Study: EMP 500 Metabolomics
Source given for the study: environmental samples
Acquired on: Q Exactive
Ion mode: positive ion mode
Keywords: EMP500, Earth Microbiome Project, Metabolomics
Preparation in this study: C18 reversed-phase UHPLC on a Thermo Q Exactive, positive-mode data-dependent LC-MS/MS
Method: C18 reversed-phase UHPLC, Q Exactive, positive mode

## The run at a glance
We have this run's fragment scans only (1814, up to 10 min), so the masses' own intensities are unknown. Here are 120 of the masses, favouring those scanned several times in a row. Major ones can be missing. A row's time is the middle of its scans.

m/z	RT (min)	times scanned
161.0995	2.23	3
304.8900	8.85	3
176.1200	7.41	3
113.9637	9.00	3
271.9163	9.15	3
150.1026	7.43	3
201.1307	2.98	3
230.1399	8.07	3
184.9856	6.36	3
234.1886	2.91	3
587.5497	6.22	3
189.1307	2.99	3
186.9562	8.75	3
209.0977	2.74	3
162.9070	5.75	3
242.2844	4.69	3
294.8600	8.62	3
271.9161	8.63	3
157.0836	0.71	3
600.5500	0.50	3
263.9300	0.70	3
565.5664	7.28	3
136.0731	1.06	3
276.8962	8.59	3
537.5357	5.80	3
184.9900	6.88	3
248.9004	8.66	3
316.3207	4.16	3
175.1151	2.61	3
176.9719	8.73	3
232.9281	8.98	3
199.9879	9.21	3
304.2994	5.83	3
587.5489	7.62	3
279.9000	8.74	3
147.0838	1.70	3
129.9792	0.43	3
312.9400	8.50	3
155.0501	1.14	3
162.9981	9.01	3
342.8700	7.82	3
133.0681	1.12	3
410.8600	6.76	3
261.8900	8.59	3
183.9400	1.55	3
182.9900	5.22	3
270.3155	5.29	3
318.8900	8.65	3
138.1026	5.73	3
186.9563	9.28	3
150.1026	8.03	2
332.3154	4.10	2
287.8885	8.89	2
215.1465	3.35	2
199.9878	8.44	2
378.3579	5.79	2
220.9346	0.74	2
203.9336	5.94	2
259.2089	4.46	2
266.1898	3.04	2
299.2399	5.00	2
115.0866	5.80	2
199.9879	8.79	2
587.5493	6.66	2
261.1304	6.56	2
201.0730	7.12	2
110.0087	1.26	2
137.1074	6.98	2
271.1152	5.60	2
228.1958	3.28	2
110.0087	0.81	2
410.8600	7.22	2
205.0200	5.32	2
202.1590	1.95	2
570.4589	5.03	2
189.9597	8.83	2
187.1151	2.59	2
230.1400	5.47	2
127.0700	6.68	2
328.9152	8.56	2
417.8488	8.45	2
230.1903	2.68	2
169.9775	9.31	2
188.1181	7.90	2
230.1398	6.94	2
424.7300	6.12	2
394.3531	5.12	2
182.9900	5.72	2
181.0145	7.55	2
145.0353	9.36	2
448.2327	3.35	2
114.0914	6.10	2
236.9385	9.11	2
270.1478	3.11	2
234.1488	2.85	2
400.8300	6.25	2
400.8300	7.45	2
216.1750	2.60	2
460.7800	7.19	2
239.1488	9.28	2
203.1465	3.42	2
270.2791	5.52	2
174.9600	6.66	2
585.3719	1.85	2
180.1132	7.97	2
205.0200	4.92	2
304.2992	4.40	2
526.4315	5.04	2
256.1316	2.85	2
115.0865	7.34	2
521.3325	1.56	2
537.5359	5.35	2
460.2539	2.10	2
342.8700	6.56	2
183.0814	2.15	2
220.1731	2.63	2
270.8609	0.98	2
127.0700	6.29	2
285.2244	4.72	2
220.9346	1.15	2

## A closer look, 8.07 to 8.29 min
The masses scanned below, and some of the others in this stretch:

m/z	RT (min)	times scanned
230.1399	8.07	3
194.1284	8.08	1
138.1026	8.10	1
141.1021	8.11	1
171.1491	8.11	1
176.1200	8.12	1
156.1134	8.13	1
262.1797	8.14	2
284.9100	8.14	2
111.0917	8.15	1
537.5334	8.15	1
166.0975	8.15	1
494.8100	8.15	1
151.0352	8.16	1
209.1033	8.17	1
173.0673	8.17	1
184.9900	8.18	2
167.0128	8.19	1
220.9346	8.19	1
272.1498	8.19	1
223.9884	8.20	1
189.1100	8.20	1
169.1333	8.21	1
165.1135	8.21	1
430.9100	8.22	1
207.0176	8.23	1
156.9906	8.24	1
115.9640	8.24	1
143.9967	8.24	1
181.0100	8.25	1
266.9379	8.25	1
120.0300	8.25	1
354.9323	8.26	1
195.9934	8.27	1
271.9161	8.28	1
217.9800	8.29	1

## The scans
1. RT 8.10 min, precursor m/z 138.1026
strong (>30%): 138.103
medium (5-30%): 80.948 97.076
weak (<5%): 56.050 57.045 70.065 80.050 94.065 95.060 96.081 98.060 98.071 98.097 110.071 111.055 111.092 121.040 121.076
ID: Tentative composition C7H12N3+.
Peak assignments:
- 56.050 C3H6N+ (C4H6N2 lost)
- 57.045 C2H5N2+ (C5H7N lost)
- 70.065 C4H8N+ (C3H4N2 lost)
- 80.050 C5H6N+ (C2H6N2 lost)
- 94.065 C6H8N+ (CH4N2 lost)
- 95.060 C5H7N2+ (C2H5N lost)
- 96.081 C6H10N+ (CH2N2 lost)
- 97.076 C5H9N2+ (C2H3N lost)
- 98.071 C4H8N3+ (C3H4 lost)
- 98.097 C6H12N+ (CN2 lost)
- 110.071 C5H8N3+ (C2H4 lost)
- 111.092 C6H11N2+ (HCN lost)
- 121.076 C7H9N2+ (NH3 lost)
- 138.103 C7H12N3+ precursor

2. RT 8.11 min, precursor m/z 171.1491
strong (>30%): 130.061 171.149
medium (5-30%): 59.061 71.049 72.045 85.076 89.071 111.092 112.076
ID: Ion C9H19N2O+, likely [M+H]+ of C9H18N2O; structure open. Much of the strong signal is not assigned to this ion.

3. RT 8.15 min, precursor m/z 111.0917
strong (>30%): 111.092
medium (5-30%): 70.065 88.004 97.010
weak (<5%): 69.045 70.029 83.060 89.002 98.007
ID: Composition C6H11N2+; not identified further.

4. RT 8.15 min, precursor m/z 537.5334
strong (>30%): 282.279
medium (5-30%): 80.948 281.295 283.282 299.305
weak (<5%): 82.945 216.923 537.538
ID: [M+H]+ of C34H68N2O2; a weak lead is N-[2-(hexadecanoylamino)ethyl]hexadecanamide, CCCCCCCCCCCCCCCC(=O)NCCNC(=O)CCCCCCCCCCCCCCC or something close to it. Likely class: Fatty Acyls. A better scan would help confirm this.
Peak assignments:
- 281.295 C18H37N2+
- 282.279 C18H36NO+
- 299.305 C18H39N2O+
- 537.538 C34H69N2O2+ precursor

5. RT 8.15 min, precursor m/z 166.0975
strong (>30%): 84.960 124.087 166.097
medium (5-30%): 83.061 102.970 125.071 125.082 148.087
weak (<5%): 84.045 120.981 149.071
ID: Tentative composition C8H12N3O+.
Peak assignments:
- 83.061 C4H7N2+ (C4H5NO lost)
- 84.045 C4H6NO+ (C4H6N2 lost)
- 124.087 C6H10N3+ (C2H2O lost)
- 125.071 C6H9N2O+ (C2H3N lost)
- 148.087 C8H10N3+ (H2O lost)
- 166.097 C8H12N3O+ precursor
Structure candidates for C8H11N3O [M+H]+, most likely first:
- 0.04 N-(4,6-dimethylpyrimidin-2-yl)acetamide, CC(=O)Nc1nc(C)cc(C)n1
- 0.03 1-(4,6-dimethyl-1,3,5-triazin-2-yl)propan-2-one, CC(=O)Cc1nc(C)nc(C)n1
- 0.03 N-(2,6-dimethylpyrimidin-4-yl)acetamide, CC(=O)Nc1cc(C)nc(C)n1 (in silico)
- 0.90 something else

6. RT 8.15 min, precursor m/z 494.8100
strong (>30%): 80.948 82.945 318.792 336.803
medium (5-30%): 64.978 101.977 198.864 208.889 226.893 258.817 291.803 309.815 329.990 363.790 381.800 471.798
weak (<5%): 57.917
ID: Likely inorganic or metal-containing ion.

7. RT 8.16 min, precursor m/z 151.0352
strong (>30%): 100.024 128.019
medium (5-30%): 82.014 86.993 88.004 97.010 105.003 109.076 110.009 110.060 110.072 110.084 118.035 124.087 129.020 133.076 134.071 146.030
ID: Likely magnesium adduct ion: MgC5H7N2O2+.

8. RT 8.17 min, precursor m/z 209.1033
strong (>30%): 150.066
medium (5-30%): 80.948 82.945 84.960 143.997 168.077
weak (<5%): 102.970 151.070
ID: Tentative composition C9H13N4O2+. A better scan would help confirm this.
Peak assignments:
- 150.066 C7H8N3O+ (C2H5NO lost)
- 168.077 C7H10N3O2+ (C2H3N lost)

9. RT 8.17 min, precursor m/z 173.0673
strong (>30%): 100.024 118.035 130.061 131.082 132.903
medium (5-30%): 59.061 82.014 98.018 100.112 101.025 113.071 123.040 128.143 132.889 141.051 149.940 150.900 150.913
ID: Neutral losses: HNCO to 130.061. Low-mass fragments fit 59.061 C2H7N2+.

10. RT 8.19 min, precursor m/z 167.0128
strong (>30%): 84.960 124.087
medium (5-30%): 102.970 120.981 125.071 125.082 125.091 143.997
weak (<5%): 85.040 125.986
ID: Likely calcium adduct ion: CaC5H7N2O2+.

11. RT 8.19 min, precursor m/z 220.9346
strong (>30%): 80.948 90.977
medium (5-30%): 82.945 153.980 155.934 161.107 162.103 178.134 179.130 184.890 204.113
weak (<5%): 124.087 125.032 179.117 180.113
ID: Likely inorganic or metal-containing ion.

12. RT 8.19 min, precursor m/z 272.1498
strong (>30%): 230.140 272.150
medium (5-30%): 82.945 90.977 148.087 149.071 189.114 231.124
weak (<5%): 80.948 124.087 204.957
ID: Tentative composition C14H18N5O+.
Peak assignments:
- 124.087 C6H10N3+
- 148.087 C8H10N3+
- 149.071 C8H9N2O+
- 189.114 C10H13N4+ (C4H5NO lost)
- 230.140 C12H16N5+ (C2H2O lost)
- 231.124 C12H15N4O+ (C2H3N lost)
- 272.150 C14H18N5O+ precursor

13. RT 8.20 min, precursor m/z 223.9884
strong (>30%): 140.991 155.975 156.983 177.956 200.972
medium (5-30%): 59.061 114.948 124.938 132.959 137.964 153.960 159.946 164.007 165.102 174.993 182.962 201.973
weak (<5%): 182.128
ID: Likely inorganic or metal-containing ion.

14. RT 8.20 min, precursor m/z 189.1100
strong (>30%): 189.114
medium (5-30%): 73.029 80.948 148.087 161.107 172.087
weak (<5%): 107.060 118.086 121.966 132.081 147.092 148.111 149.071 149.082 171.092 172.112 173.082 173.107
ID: Low-mass fragments fit 118.086 C5H12NO2+, 107.060 C6H7N2+.

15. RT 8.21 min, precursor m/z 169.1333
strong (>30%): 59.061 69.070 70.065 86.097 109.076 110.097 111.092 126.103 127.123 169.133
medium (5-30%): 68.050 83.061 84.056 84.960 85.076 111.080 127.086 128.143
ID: Ion C9H17N2O+, likely [M+H]+ of C9H16N2O; structure open.
Peak assignments:
- 59.061 C2H7N2+
- 68.050 C4H6N+
- 69.070 C5H9+
- 70.065 C4H8N+ (C5H9NO lost)
- 83.061 C4H7N2+ (C5H10O lost)
- 85.076 C4H9N2+ (C5H8O lost)
- 86.097 C5H12N+ (C4H5NO lost)
- 109.076 C6H9N2+ (C3H8O lost)
- 110.097 C7H12N+ (C2H5NO lost)
- 111.080 C7H11O+ (C2H6N2 lost)
- 111.092 C6H11N2+ (C3H6O lost)
- 127.086 C6H11N2O+ (C3H6 lost)
- 127.123 C7H15N2+ (C2H2O lost)
- 169.133 C9H17N2O+ precursor

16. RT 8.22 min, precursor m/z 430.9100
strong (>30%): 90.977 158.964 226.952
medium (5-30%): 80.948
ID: Likely salt cluster ion.

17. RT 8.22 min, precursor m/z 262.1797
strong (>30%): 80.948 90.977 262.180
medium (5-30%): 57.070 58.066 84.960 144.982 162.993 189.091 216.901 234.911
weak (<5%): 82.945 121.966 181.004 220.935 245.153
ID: Tentative composition C16H24NO2+. A better scan would help confirm this. Much of the strong signal is not assigned to this ion.

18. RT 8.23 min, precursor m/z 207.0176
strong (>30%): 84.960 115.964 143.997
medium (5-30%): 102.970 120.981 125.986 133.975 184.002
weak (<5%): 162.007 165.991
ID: Likely inorganic or metal-containing ion.

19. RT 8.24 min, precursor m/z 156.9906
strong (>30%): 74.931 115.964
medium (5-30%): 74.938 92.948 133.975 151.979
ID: Likely inorganic or metal-containing ion.

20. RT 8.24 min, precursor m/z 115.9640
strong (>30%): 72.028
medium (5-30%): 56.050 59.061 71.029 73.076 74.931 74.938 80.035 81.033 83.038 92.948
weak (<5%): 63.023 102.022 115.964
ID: Likely nickel adduct ion: NiC2H4NO+. A better scan would help confirm this.

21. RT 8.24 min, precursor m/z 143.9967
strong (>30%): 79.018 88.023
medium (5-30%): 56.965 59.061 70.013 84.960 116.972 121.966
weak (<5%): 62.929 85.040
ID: Likely inorganic or metal-containing ion. A better scan would help confirm this.

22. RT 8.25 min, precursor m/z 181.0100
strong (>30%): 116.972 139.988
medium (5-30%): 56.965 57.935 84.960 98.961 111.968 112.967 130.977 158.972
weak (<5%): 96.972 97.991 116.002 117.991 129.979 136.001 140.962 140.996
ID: Likely inorganic or metal-containing ion.

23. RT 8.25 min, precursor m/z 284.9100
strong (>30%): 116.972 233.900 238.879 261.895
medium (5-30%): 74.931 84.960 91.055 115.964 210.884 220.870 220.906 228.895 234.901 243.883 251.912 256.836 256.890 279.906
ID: Likely inorganic or metal-containing ion.

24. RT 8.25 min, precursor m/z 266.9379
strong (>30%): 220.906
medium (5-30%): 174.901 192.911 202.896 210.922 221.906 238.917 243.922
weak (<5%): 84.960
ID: Likely inorganic or metal-containing ion.

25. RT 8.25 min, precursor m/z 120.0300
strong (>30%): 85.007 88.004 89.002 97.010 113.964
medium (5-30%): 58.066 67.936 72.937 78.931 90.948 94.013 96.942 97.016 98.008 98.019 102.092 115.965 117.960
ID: Neutral losses: CH4O to 88.004.

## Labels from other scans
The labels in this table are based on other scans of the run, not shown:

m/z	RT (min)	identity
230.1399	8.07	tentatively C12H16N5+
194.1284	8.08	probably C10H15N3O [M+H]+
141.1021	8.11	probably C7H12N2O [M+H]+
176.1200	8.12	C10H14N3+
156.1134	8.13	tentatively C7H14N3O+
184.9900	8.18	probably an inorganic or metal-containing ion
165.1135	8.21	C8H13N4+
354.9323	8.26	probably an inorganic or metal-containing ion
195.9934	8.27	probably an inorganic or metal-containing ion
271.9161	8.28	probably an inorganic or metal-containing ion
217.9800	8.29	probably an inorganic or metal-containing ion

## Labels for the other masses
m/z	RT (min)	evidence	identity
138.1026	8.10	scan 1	tentatively C7H12N3+
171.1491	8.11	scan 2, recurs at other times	probably C9H18N2O [M+H]+ (the spectrum may be mixed) (perhaps background, or a peak's tail)
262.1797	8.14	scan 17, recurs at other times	tentatively C16H24NO2+ (the spectrum may be mixed) (perhaps background, or a peak's tail)
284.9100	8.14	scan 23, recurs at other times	probably an inorganic or metal-containing ion (perhaps background, or a peak's tail)
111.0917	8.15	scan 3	probably C6H11N2+
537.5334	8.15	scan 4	tentatively N-[2-(hexadecanoylamino)ethyl]hexadecanamide or an isomer, C34H68N2O2 [M+H]+, usually a lab contaminant
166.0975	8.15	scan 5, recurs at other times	tentatively C8H12N3O+ (perhaps background, or a peak's tail)
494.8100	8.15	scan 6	probably an inorganic or metal-containing ion
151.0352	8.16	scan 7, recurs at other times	probably a magnesium adduct ion (perhaps background, or a peak's tail)
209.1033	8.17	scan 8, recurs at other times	tentatively C9H13N4O2+ (perhaps background, or a peak's tail)
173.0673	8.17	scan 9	unknown
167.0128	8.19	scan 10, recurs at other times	probably a calcium adduct ion (perhaps background, or a peak's tail)
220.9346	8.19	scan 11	probably an inorganic or metal-containing ion
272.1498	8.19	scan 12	tentatively C14H18N5O+
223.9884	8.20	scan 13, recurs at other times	probably an inorganic or metal-containing ion (perhaps background, or a peak's tail)
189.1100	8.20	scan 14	unknown
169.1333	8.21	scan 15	probably C9H16N2O [M+H]+
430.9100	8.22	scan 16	probably a salt cluster ion
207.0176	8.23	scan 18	probably an inorganic or metal-containing ion
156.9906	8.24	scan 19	probably an inorganic or metal-containing ion
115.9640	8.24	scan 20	probably a nickel adduct ion
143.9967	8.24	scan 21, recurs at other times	probably an inorganic or metal-containing ion (perhaps background, or a peak's tail)
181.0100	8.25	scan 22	probably an inorganic or metal-containing ion
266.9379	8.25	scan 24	probably an inorganic or metal-containing ion
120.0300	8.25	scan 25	unknown